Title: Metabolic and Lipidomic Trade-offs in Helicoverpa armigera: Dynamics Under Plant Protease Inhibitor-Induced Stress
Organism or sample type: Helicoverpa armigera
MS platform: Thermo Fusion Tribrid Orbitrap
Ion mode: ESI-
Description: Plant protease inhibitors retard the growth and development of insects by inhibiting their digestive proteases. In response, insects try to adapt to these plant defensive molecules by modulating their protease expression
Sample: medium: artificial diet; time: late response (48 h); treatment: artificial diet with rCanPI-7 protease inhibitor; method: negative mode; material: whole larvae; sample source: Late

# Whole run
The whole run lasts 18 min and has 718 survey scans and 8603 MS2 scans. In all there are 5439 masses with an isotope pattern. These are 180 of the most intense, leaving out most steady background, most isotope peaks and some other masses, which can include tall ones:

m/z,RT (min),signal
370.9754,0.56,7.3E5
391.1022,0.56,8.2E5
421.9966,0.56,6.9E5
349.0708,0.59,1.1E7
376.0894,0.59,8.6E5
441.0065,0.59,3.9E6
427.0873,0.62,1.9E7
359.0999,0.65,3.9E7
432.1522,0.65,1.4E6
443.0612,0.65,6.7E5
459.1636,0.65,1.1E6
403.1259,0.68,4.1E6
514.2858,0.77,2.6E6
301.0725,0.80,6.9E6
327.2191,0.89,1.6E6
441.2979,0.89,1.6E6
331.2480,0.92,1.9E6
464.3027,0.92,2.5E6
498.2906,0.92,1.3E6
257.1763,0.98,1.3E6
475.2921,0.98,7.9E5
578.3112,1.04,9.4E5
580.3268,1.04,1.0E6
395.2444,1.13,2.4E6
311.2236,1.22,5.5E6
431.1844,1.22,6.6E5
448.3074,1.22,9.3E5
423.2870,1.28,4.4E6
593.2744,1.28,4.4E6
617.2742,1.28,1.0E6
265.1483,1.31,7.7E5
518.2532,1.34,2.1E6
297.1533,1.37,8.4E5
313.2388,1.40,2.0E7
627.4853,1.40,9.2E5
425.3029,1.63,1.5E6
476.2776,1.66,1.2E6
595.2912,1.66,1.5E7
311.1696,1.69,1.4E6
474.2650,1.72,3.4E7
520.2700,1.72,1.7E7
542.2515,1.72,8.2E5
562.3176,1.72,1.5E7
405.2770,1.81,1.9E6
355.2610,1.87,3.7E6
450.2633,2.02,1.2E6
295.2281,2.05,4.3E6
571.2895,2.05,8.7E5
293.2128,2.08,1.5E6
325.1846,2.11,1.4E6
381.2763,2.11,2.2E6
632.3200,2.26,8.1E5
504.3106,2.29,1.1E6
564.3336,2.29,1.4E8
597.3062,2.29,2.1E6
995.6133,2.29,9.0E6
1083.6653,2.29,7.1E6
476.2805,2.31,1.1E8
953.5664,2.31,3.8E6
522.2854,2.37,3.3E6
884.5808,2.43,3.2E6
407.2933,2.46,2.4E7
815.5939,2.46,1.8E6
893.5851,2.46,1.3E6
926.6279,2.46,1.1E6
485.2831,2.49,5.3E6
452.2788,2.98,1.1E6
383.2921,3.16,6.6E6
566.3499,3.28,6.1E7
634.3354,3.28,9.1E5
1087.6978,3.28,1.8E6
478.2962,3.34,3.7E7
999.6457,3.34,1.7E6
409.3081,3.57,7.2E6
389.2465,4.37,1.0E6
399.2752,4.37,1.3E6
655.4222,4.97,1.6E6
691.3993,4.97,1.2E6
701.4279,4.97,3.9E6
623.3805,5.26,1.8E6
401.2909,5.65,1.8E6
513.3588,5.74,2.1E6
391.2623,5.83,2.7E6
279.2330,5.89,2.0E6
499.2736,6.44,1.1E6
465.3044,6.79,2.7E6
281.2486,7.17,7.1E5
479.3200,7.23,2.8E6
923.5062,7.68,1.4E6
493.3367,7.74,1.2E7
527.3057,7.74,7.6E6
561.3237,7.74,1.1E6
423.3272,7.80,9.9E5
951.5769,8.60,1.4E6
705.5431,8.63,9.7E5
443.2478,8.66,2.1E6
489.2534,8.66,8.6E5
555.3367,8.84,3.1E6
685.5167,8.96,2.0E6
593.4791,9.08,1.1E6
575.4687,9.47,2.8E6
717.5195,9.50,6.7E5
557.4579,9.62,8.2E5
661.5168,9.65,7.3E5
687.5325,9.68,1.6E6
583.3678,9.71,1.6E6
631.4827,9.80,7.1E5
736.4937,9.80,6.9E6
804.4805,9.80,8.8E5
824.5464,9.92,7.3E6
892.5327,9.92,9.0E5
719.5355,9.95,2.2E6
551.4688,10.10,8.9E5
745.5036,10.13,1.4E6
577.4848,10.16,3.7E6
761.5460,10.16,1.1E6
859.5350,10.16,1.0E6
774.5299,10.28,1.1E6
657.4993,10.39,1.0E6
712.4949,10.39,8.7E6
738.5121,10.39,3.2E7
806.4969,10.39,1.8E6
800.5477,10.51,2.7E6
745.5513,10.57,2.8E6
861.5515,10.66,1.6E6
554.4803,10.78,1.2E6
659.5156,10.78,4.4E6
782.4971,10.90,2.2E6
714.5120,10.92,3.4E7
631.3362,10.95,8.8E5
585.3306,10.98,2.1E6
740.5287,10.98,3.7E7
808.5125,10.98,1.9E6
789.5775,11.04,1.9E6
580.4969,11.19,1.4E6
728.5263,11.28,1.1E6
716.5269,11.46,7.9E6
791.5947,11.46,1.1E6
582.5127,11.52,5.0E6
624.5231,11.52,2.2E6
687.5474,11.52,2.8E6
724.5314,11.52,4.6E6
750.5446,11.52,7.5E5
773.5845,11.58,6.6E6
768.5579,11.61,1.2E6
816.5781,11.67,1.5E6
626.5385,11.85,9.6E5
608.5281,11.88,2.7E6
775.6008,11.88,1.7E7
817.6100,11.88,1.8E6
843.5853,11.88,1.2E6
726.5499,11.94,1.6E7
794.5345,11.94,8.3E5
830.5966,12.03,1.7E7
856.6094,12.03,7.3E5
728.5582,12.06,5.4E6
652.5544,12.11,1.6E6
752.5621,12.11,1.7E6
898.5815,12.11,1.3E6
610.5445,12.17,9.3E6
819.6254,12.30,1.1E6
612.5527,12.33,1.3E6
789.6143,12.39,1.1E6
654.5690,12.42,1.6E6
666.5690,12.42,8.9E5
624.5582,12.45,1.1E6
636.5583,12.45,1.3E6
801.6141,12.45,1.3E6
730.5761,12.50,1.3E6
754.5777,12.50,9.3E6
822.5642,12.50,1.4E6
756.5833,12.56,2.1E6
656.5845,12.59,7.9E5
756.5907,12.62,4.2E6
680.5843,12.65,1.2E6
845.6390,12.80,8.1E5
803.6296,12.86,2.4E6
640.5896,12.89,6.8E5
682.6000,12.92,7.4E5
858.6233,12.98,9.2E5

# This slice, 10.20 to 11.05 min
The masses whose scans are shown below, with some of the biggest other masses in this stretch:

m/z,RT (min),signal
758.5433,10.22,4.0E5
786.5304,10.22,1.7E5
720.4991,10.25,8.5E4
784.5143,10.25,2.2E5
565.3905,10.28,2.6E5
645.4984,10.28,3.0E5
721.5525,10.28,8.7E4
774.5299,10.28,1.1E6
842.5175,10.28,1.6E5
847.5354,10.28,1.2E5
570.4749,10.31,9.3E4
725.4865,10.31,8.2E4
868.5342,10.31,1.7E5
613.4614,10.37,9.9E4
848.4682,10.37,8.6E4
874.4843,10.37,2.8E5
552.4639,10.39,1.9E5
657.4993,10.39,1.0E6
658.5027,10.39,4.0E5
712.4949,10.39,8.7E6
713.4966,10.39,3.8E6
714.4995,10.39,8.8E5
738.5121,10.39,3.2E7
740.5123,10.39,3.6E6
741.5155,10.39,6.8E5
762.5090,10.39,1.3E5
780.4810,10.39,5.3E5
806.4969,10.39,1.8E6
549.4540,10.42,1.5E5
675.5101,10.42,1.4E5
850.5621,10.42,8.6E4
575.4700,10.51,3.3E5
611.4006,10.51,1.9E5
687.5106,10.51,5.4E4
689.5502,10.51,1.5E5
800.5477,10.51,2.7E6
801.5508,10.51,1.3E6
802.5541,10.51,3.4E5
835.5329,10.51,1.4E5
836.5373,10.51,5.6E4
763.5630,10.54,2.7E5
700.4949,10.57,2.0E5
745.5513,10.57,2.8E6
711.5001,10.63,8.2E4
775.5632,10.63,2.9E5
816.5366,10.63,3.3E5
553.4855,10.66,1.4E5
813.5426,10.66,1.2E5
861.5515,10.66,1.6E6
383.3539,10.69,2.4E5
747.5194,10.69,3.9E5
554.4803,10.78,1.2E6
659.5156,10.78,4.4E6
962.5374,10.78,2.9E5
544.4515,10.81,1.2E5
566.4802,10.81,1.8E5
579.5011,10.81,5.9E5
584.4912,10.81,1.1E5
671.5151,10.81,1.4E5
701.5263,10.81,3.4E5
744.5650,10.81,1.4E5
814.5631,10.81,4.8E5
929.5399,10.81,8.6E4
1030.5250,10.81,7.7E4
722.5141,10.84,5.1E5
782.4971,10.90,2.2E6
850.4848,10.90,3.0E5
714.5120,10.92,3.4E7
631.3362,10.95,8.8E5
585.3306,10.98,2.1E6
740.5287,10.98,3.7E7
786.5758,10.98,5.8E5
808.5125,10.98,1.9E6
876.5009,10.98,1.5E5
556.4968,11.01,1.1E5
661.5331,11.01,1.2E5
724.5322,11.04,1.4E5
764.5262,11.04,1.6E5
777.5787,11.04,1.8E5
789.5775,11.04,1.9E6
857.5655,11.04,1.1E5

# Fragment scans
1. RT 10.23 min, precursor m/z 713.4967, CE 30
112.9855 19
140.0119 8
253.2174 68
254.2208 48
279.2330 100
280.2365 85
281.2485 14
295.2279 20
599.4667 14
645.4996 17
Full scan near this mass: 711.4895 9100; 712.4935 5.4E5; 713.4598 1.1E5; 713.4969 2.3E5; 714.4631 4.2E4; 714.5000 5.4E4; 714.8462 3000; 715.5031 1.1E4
[M-H]- of PE 34:3, C39H72NO8P. What was isolated is the M+1 isotope of that ion.

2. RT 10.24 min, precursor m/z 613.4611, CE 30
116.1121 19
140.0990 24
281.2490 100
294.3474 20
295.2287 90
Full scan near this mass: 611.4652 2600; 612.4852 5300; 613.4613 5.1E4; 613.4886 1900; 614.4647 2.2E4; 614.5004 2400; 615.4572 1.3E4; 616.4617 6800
Ion C36H66ClO5-, likely [M+Cl]- of C36H66O5; structure open. Another ion of the same compound would help confirm this.
Annotated peaks:
- 295.2287 C18H31O3-
- 281.2490 C18H33O2-

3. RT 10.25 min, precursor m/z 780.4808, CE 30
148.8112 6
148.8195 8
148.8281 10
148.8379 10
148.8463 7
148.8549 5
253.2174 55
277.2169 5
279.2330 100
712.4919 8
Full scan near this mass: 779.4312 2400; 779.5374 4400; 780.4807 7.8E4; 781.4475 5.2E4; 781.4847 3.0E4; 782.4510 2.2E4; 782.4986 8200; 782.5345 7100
Likely the lipid PE 34:3 (C39H72NO8P, [M-H+HCOONa]-). Another ion of the same compound would help confirm this.
Annotated peaks:
- 279.2330 C18H31O2-
- 253.2174 C16H29O2-

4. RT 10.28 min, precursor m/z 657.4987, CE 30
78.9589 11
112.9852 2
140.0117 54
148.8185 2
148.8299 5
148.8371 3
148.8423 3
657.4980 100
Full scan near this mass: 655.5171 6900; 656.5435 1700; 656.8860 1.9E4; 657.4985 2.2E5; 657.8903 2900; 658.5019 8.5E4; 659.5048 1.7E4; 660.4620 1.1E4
Ion C36H70N2O6P-, likely [M-H]- of C36H71N2O6P; structure open. Class: Organic phosphoric acids and derivatives. A better scan would help confirm this.
Annotated peaks:
- 657.4980 C36H70N2O6P- (precursor)
- 140.0117 C2H7NO4P-
- 78.9589 O3P-

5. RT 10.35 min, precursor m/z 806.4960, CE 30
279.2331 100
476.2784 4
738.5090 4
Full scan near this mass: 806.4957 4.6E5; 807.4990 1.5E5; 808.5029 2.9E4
[M-H+HCOONa]- of PE 36:4, C41H74NO8P. Another ion of the same compound would help confirm this.
Annotated peaks:
- 279.2331 C18H31O2-

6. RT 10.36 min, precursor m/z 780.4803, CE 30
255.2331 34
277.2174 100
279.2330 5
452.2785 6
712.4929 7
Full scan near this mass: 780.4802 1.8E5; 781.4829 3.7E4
[M-H+HCOONa]- of PE 34:3, C39H72NO8P. Another ion of the same compound would help confirm this.
Annotated peaks:
- 279.2330 C18H31O2-
- 277.2174 C18H29O2-
- 255.2331 C16H31O2-

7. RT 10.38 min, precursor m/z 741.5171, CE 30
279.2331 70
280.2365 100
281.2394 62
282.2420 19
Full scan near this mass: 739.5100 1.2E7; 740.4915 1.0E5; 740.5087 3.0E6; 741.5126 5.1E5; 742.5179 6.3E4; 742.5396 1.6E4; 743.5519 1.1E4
Ion formula C38H75N2NaO8P-; adduct and structure open. Another ion of the same compound would help confirm this.
Annotated peaks:
- 279.2331 C18H31O2-

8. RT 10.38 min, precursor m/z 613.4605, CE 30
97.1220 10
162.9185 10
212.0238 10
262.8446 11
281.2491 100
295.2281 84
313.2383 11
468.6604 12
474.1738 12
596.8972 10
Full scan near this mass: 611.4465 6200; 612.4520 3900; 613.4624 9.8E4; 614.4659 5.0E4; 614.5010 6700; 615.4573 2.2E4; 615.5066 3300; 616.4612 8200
Ion C36H66ClO5-, likely [M+Cl]- of C36H66O5; structure open. Class: Fatty Acyls. Another ion of the same compound would help confirm this.
Annotated peaks:
- 313.2383 C18H33O4-
- 295.2281 C18H31O3-
- 281.2491 C18H33O2-
- 212.0238 C10H9ClO3-•

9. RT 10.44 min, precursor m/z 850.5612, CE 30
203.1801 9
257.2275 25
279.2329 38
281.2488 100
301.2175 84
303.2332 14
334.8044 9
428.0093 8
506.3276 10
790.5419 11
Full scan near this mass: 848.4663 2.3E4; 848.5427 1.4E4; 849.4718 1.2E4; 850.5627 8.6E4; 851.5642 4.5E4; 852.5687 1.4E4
The fragments point to phosphatidylcholine: PC 18:1_20:5, C46H80NO8P, [M+HCOO]-.
Annotated peaks:
- 790.5419 C45H77NO8P-
- 506.3276 C25H49NO7P-
- 303.2332 C20H31O2-
- 301.2175 C20H29O2-
- 281.2488 C18H33O2-
- 279.2329 C18H31O2-
- 257.2275 C19H29-
- 203.1801 C15H23-

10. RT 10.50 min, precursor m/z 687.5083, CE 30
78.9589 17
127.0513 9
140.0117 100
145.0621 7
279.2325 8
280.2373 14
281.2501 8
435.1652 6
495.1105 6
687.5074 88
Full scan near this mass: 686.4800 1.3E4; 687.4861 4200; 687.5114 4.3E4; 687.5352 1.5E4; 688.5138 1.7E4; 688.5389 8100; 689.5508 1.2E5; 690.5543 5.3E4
[M-H]- of PE-Cer 35:2;O3, C37H73N2O7P.
Annotated peaks:
- 687.5074 C37H72N2O7P- (precursor)
- 281.2501 C18H33O2-
- 279.2325 C18H31O2-
- 145.0621 C5H9N2O3-
- 140.0117 C2H7NO4P-
- 127.0513 C5H7N2O2-
- 78.9589 O3P-

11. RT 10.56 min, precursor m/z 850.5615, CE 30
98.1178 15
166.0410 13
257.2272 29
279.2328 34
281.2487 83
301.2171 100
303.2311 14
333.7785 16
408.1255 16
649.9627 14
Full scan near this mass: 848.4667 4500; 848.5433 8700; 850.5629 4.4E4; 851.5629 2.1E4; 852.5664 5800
Ion formula C47H81NO10P-; adduct and structure open.
Annotated peaks:
- 303.2311 C20H31O2-
- 301.2171 C20H29O2-
- 281.2487 C18H33O2-
- 279.2328 C18H31O2-
- 257.2272 C19H29-

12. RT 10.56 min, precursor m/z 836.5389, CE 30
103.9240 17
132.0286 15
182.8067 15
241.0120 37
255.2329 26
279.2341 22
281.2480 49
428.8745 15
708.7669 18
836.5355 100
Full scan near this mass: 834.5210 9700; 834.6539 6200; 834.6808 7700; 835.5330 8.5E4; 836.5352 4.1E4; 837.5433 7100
Ion formula C43H80O13P-; adduct and structure open. What was isolated is the M+1 isotope of that ion.

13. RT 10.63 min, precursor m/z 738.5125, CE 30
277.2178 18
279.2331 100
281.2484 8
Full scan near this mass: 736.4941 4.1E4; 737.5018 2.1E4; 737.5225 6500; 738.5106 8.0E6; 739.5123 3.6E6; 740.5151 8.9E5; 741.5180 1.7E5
This mass peaks at the same time as that of scan 5, and together they fit one molecule, C41H74NO8P, as [M-H+HCOONa]- there and [M-H]- here. Level 3: PE 18:2_18:2 | C41H74NO8P | [M-H]-.
Annotated peaks:
- 281.2484 C18H33O2-
- 279.2331 C18H31O2-
- 277.2178 C18H29O2-

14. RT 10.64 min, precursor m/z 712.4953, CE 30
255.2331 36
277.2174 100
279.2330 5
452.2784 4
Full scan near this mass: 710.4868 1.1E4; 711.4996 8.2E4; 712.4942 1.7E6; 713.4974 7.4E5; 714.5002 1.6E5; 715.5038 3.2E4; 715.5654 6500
This mass peaks at the same time as that of scan 3, and the two masses fit one molecule, C39H72NO8P, as [M-H+HCOONa]- there and [M-H]- here. phosphatidylethanolamine; PE 16:0_18:3; C39H72NO8P; [M-H]-.
Annotated peaks:
- 279.2330 C18H31O2-
- 277.2174 C18H29O2-
- 255.2331 C16H31O2-

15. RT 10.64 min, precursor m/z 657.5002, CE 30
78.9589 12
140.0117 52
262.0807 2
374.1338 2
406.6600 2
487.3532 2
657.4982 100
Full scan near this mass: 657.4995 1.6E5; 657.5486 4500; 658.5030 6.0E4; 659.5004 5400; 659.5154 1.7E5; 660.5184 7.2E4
Likely the lipid PE-Cer 34:2;O2 (C36H71N2O6P, [M-H]-).
Annotated peaks:
- 657.4982 C36H70N2O6P- (precursor)
- 140.0117 C2H7NO4P-
- 78.9589 O3P-

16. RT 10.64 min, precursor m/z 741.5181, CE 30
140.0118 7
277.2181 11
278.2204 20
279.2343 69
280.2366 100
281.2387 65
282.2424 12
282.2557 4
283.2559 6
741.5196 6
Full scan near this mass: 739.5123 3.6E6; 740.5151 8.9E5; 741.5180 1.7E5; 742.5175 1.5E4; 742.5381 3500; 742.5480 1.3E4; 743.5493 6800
Tentative composition C38H75N2NaO8P-. Another ion of the same compound would help confirm this.
Annotated peaks:
- 741.5196 C38H75N2NaO8P- (precursor)
- 279.2343 C18H31O2-
- 277.2181 C18H29O2-

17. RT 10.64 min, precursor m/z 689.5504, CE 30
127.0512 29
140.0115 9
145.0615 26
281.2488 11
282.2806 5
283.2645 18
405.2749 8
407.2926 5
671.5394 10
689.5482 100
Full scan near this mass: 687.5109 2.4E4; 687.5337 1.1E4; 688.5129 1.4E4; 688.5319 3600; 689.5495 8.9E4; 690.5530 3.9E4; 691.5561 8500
Tentative composition C41H73N2O6-.
Annotated peaks:
- 689.5482 C41H73N2O6- (precursor)
- 671.5394 C41H71N2O5-
- 407.2926 C23H39N2O4-
- 405.2749 C23H37N2O4-
- 283.2645 C18H35O2-
- 282.2806 C18H36NO-
- 281.2488 C18H33O2-
- 145.0615 C5H9N2O3-
- 140.0115 C6H4O4-•
- 127.0512 C5H7N2O2-

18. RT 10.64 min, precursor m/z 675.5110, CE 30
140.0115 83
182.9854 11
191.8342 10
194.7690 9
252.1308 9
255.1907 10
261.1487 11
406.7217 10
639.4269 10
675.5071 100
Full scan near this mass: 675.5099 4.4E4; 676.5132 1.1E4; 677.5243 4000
Tentative composition C36H72N2O7P-. A better scan would help confirm this.
Annotated peaks:
- 675.5071 C36H72N2O7P- (precursor)
- 261.1487 C16H21O3-
- 182.9854 C7H4O4P-
- 140.0115 C2H7NO4P-

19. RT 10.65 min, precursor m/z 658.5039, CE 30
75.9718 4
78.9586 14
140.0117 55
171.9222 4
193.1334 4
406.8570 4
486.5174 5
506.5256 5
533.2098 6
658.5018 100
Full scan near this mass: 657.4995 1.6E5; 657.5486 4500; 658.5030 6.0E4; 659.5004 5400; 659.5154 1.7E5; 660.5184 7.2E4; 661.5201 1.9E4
A weak lead: PE-Cer 34:2;O2, C36H71N2O6P, [M-H]-. What was isolated is the M+1 isotope of that ion.

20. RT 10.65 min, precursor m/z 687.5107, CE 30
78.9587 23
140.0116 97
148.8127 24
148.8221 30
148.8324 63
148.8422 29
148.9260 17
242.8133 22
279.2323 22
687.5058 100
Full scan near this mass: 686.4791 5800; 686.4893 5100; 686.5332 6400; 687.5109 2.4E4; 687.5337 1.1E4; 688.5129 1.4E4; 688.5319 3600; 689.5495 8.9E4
A weak lead: PE-Cer 35:2;O3, C37H73N2O7P, [M-H]-.

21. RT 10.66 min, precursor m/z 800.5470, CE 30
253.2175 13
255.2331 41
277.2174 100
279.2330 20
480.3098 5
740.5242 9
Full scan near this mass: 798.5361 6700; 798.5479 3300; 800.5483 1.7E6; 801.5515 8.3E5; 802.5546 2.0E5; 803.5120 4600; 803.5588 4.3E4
The fragments point to phosphatidylcholine: PC 16:0_18:3, C42H78NO8P, [M+HCOO]-. Chain lengths come from the fragments; sn-positions and double-bond positions are open.
Annotated peaks:
- 740.5242 C41H75NO8P-
- 480.3098 C23H47NO7P-
- 279.2330 C18H31O2-
- 277.2174 C18H29O2-
- 255.2331 C16H31O2-
- 253.2175 C16H29O2-

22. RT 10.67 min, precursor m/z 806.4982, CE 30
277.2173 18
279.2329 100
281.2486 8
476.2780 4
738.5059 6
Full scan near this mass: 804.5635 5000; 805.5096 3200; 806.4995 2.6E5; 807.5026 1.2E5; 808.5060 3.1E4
A weak lead: PE 36:4, C41H74NO8P, [M-H+HCOONa]-. Another ion of the same compound would help confirm this.
Annotated peaks:
- 281.2486 C18H33O2-
- 279.2329 C18H31O2-
- 277.2173 C18H29O2-

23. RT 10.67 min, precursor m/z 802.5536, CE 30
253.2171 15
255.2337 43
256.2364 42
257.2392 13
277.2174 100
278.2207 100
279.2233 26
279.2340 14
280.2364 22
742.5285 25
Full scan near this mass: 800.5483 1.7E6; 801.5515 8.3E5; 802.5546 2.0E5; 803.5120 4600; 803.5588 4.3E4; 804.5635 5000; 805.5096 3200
Ion formula C43H79NO10P-; adduct and structure open. What was isolated is the M+2 isotope of that ion.

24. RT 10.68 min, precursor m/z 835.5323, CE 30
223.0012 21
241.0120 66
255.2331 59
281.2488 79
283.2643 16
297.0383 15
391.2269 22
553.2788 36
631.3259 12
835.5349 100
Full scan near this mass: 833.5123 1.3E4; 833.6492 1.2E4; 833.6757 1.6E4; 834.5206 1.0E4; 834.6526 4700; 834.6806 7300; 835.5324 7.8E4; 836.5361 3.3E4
PI 16:0_18:1, C43H81O13P, [M-H]-; phosphatidylinositol by its class-specific fragments. Double-bond positions are not determined.
Annotated peaks:
- 835.5349 C43H80O13P- (precursor)
- 553.2788 C25H46O11P-
- 297.0383 C9H14O9P-
- 283.2643 C18H35O2-
- 281.2488 C18H33O2-
- 255.2331 C16H31O2-
- 241.0120 C6H10O8P-
- 223.0012 C6H8O7P-

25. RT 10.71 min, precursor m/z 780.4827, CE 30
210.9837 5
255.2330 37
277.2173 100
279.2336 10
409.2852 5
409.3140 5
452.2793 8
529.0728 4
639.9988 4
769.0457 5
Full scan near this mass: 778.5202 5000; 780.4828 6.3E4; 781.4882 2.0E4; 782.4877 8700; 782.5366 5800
Tentative composition C42H71NO10P-. A better scan would help confirm this.
Annotated peaks:
- 409.3140 C28H41O2-
- 409.2852 C24H42O3P-
- 279.2336 C18H31O2-
- 277.2173 C18H29O2-
- 255.2330 C16H31O2-

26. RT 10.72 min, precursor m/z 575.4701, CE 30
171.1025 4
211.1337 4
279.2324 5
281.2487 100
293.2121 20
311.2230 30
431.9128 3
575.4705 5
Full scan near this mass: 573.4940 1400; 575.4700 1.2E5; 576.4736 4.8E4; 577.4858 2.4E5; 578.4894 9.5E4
Tentative composition C36H63O5-.
Annotated peaks:
- 575.4705 C36H63O5- (precursor)
- 311.2230 C18H31O4-
- 293.2121 C18H29O3-
- 281.2487 C18H33O2-
- 279.2324 C18H31O2-
- 171.1025 C9H15O3-

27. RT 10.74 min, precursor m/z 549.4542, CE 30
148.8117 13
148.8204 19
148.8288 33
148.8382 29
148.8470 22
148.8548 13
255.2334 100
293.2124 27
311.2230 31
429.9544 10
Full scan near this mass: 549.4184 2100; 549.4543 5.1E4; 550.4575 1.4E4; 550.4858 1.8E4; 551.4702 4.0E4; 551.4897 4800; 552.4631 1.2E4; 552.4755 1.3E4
Tentative composition C34H61O5-. Another ion of the same compound would help confirm this.
Annotated peaks:
- 311.2230 C18H31O4-
- 293.2124 C18H29O3-
- 255.2334 C16H31O2-

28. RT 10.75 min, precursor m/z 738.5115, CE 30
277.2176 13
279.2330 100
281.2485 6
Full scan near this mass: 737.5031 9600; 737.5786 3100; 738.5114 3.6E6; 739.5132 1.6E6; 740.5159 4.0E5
This mass peaks at the same time as that of scan 5, and together they fit one molecule, C41H74NO8P, as [M-H+HCOONa]- there and [M-H]- here. phosphatidylethanolamine; PE 18:2_18:2; C41H74NO8P; [M-H]-.
Annotated peaks:
- 281.2485 C18H33O2-
- 279.2330 C18H31O2-
- 277.2176 C18H29O2-

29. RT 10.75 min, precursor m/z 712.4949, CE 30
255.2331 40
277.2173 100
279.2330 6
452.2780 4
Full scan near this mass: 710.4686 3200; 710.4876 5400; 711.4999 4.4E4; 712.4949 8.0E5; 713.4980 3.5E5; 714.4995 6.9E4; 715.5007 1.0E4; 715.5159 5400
This mass peaks at the same time as that of scan 3, and together they fit one molecule, C39H72NO8P, as [M-H+HCOONa]- there and [M-H]- here. [M-H]- of PE 16:0_18:3, C39H72NO8P (rule-based lipid annotation).
Annotated peaks:
- 279.2330 C18H31O2-
- 277.2173 C18H29O2-
- 255.2331 C16H31O2-

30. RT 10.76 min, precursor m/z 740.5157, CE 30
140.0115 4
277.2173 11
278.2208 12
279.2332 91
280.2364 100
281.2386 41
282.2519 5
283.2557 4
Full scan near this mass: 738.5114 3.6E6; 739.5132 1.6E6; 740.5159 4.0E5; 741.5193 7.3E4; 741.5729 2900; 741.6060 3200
Tentative composition C41H73NO8P-. Class: Glycerophospholipids. What was isolated is the M+2 isotope of that ion.

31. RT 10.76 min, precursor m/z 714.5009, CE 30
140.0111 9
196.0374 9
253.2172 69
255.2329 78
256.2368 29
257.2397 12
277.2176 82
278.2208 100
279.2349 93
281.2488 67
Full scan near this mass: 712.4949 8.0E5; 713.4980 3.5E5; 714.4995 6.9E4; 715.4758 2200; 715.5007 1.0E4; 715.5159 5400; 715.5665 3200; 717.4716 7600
Tentative composition C39H71NO8P-. What was isolated is the M+2 isotope of that ion.

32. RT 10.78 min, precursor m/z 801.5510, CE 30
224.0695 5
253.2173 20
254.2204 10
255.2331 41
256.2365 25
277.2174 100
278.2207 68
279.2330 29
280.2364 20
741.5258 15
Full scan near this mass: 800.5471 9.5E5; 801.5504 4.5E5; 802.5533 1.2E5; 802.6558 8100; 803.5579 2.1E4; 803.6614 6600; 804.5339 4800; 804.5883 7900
[M+HCOO]- of PC 34:3, C42H78NO8P. What was isolated is the M+1 isotope of that ion.

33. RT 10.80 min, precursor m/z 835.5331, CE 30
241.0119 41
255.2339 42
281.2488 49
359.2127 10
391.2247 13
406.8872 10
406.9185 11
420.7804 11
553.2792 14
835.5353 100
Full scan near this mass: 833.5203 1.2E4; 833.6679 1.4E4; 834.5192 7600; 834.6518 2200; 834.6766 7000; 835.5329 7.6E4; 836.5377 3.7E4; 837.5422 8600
phosphatidylinositol; PI 16:0_18:1; C43H81O13P; [M-H]-. Chain lengths come from the fragments; sn-positions and double-bond positions are open.
Annotated peaks:
- 835.5353 C43H80O13P- (precursor)
- 553.2792 C25H46O11P-
- 391.2247 C19H36O6P-
- 281.2488 C18H33O2-
- 255.2339 C16H31O2-
- 241.0119 C6H10O8P-

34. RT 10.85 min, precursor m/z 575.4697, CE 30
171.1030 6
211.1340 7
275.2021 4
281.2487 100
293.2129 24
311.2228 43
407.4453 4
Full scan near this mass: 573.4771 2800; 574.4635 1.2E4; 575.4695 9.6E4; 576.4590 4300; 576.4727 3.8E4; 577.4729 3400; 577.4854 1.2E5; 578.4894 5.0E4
Tentative composition C36H63O5-.
Annotated peaks:
- 311.2228 C18H31O4-
- 293.2129 C18H29O3-
- 281.2487 C18H33O2-
- 211.1340 C12H19O3-
- 171.1030 C9H15O3-

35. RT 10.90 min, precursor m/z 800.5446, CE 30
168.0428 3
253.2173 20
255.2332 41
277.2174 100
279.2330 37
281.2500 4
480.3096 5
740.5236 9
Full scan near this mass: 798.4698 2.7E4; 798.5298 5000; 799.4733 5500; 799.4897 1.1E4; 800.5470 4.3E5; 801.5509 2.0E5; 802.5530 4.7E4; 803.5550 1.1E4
[M+HCOO]- of PC 34:3, C42H78NO8P (rule-based lipid annotation).
Annotated peaks:
- 740.5236 C41H75NO8P-
- 480.3096 C23H47NO7P-
- 279.2330 C18H31O2-
- 277.2174 C18H29O2-
- 255.2332 C16H31O2-
- 253.2173 C16H29O2-

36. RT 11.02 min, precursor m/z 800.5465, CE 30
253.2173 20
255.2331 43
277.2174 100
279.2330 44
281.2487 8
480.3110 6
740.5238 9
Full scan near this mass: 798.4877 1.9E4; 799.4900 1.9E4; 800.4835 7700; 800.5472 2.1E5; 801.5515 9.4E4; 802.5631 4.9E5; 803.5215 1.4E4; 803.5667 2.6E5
PC 34:3, C42H78NO8P, [M+HCOO]-; phosphatidylcholine by its class-specific fragments. Sum composition; the individual chains are not resolved.
Annotated peaks:
- 740.5238 C41H75NO8P-
- 480.3110 C23H47NO7P-
- 281.2487 C18H33O2-
- 279.2330 C18H31O2-
- 277.2174 C18H29O2-
- 255.2331 C16H31O2-
- 253.2173 C16H29O2-

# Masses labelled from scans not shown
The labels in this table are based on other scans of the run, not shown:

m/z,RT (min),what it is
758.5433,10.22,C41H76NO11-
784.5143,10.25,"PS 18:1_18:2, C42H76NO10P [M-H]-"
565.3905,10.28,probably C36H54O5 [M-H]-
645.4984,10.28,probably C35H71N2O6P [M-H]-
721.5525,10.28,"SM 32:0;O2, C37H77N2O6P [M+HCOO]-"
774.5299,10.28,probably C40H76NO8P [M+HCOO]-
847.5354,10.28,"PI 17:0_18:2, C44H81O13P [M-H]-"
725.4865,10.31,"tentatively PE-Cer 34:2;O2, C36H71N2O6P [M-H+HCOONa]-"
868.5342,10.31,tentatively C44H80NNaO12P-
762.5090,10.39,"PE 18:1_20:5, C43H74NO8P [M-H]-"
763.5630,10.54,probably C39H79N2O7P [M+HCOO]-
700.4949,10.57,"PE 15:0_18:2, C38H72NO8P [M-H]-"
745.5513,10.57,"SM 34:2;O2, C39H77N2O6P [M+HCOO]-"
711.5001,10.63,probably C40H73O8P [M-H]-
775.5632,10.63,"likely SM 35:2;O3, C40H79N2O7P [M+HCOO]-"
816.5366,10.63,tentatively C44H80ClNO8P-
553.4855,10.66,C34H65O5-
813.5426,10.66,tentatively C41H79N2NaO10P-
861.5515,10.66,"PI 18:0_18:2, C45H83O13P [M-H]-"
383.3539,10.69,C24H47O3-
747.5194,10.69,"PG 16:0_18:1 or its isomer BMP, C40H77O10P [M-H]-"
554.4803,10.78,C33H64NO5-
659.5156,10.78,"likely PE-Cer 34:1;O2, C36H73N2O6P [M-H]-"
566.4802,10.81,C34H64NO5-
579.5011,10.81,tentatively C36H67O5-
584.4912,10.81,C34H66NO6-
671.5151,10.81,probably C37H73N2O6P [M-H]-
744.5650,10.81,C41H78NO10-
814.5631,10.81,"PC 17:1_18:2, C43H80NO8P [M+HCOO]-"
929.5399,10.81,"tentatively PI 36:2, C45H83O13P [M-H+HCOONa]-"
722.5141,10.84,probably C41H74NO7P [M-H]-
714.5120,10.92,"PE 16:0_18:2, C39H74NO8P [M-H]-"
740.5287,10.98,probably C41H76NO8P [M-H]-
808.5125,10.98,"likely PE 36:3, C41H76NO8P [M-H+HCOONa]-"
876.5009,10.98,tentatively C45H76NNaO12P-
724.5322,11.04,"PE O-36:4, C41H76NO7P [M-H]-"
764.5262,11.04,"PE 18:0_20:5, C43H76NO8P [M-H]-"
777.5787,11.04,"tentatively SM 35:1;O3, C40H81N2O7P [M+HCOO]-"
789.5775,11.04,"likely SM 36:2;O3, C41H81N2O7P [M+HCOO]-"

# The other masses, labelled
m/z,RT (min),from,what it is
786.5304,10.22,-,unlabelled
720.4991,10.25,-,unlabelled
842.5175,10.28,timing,probably [M+HCOO+HCOONa]- of the molecule that gives 774.5299 (C40H76NO8P)
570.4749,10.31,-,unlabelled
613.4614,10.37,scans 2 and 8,probably C36H66O5 [M+Cl]-
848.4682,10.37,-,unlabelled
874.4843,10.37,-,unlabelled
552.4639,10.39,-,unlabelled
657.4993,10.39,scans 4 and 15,"likely PE-Cer 34:2;O2, C36H71N2O6P [M-H]-"
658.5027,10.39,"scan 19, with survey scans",probably an isotope peak of 657.4993
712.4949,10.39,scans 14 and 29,"PE 16:0_18:3, C39H72NO8P [M-H]-"
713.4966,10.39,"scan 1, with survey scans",probably an isotope peak of 712.4949
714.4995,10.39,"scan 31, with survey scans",probably an isotope peak of 712.4949
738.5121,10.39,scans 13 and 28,"PE 18:2_18:2, C41H74NO8P [M-H]-"
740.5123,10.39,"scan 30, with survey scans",probably an isotope peak of 738.5121
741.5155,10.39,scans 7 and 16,probably C38H75N2NaO8P-
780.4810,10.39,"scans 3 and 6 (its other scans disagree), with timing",probably [M-H+HCOONa]- of the molecule that gives 712.4949 (PE 16:0_18:3)
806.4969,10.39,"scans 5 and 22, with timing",probably [M-H+HCOONa]- of the molecule that gives 738.5121 (PE 18:2_18:2)
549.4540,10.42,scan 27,tentatively C34H61O5-
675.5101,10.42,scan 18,tentatively C36H72N2O7P-
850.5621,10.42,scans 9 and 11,"PC 18:1_20:5, C46H80NO8P [M+HCOO]-"
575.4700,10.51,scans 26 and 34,tentatively C36H63O5-
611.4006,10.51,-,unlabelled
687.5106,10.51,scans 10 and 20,"PE-Cer 35:2;O3, C37H73N2O7P [M-H]-"
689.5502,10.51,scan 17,tentatively C41H73N2O6-
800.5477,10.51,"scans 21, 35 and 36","PC 16:0_18:3, C42H78NO8P [M+HCOO]-"
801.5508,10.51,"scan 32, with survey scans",probably an isotope peak of 800.5477
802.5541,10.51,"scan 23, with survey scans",probably an isotope peak of 800.5477
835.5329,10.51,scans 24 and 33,"PI 16:0_18:1, C43H81O13P [M-H]-"
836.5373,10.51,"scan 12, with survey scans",probably an isotope peak of 835.5329
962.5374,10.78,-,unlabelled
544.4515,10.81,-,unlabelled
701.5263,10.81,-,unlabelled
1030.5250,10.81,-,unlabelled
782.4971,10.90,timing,probably [M-H+HCOONa]- of the molecule that gives 714.5120 (PE 16:0_18:2)
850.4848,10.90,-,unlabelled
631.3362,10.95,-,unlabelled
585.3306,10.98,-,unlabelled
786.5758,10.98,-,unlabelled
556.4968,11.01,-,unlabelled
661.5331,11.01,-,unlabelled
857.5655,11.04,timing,probably [M+HCOO+HCOONa]- of the molecule that gives 789.5775 (likely SM 36:2;O3)

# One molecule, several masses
- At 10.28 min, 2 masses probably come from one molecule, C40H76NO8P: 774.5299 [M+HCOO]- and 842.5175 [M+HCOO+HCOONa]-.
- At 10.39 min, 2 masses probably come from one molecule, PE 18:2_18:2 (C41H74NO8P): 738.5121 [M-H]- and 806.4969 [M-H+HCOONa]-.
- At 10.39 min, 2 masses probably come from one molecule, PE 16:0_18:3 (C39H72NO8P): 712.4949 [M-H]- and 780.4810 [M-H+HCOONa]-.
- At 10.92 min, 2 masses probably come from one molecule, PE 16:0_18:2 (C39H74NO8P): 714.5120 [M-H]- and 782.4971 [M-H+HCOONa]-.
- At 11.04 min, 2 masses probably come from one molecule, likely SM 36:2;O3 (C41H81N2O7P): 789.5775 [M+HCOO]- and 857.5655 [M+HCOO+HCOONa]-.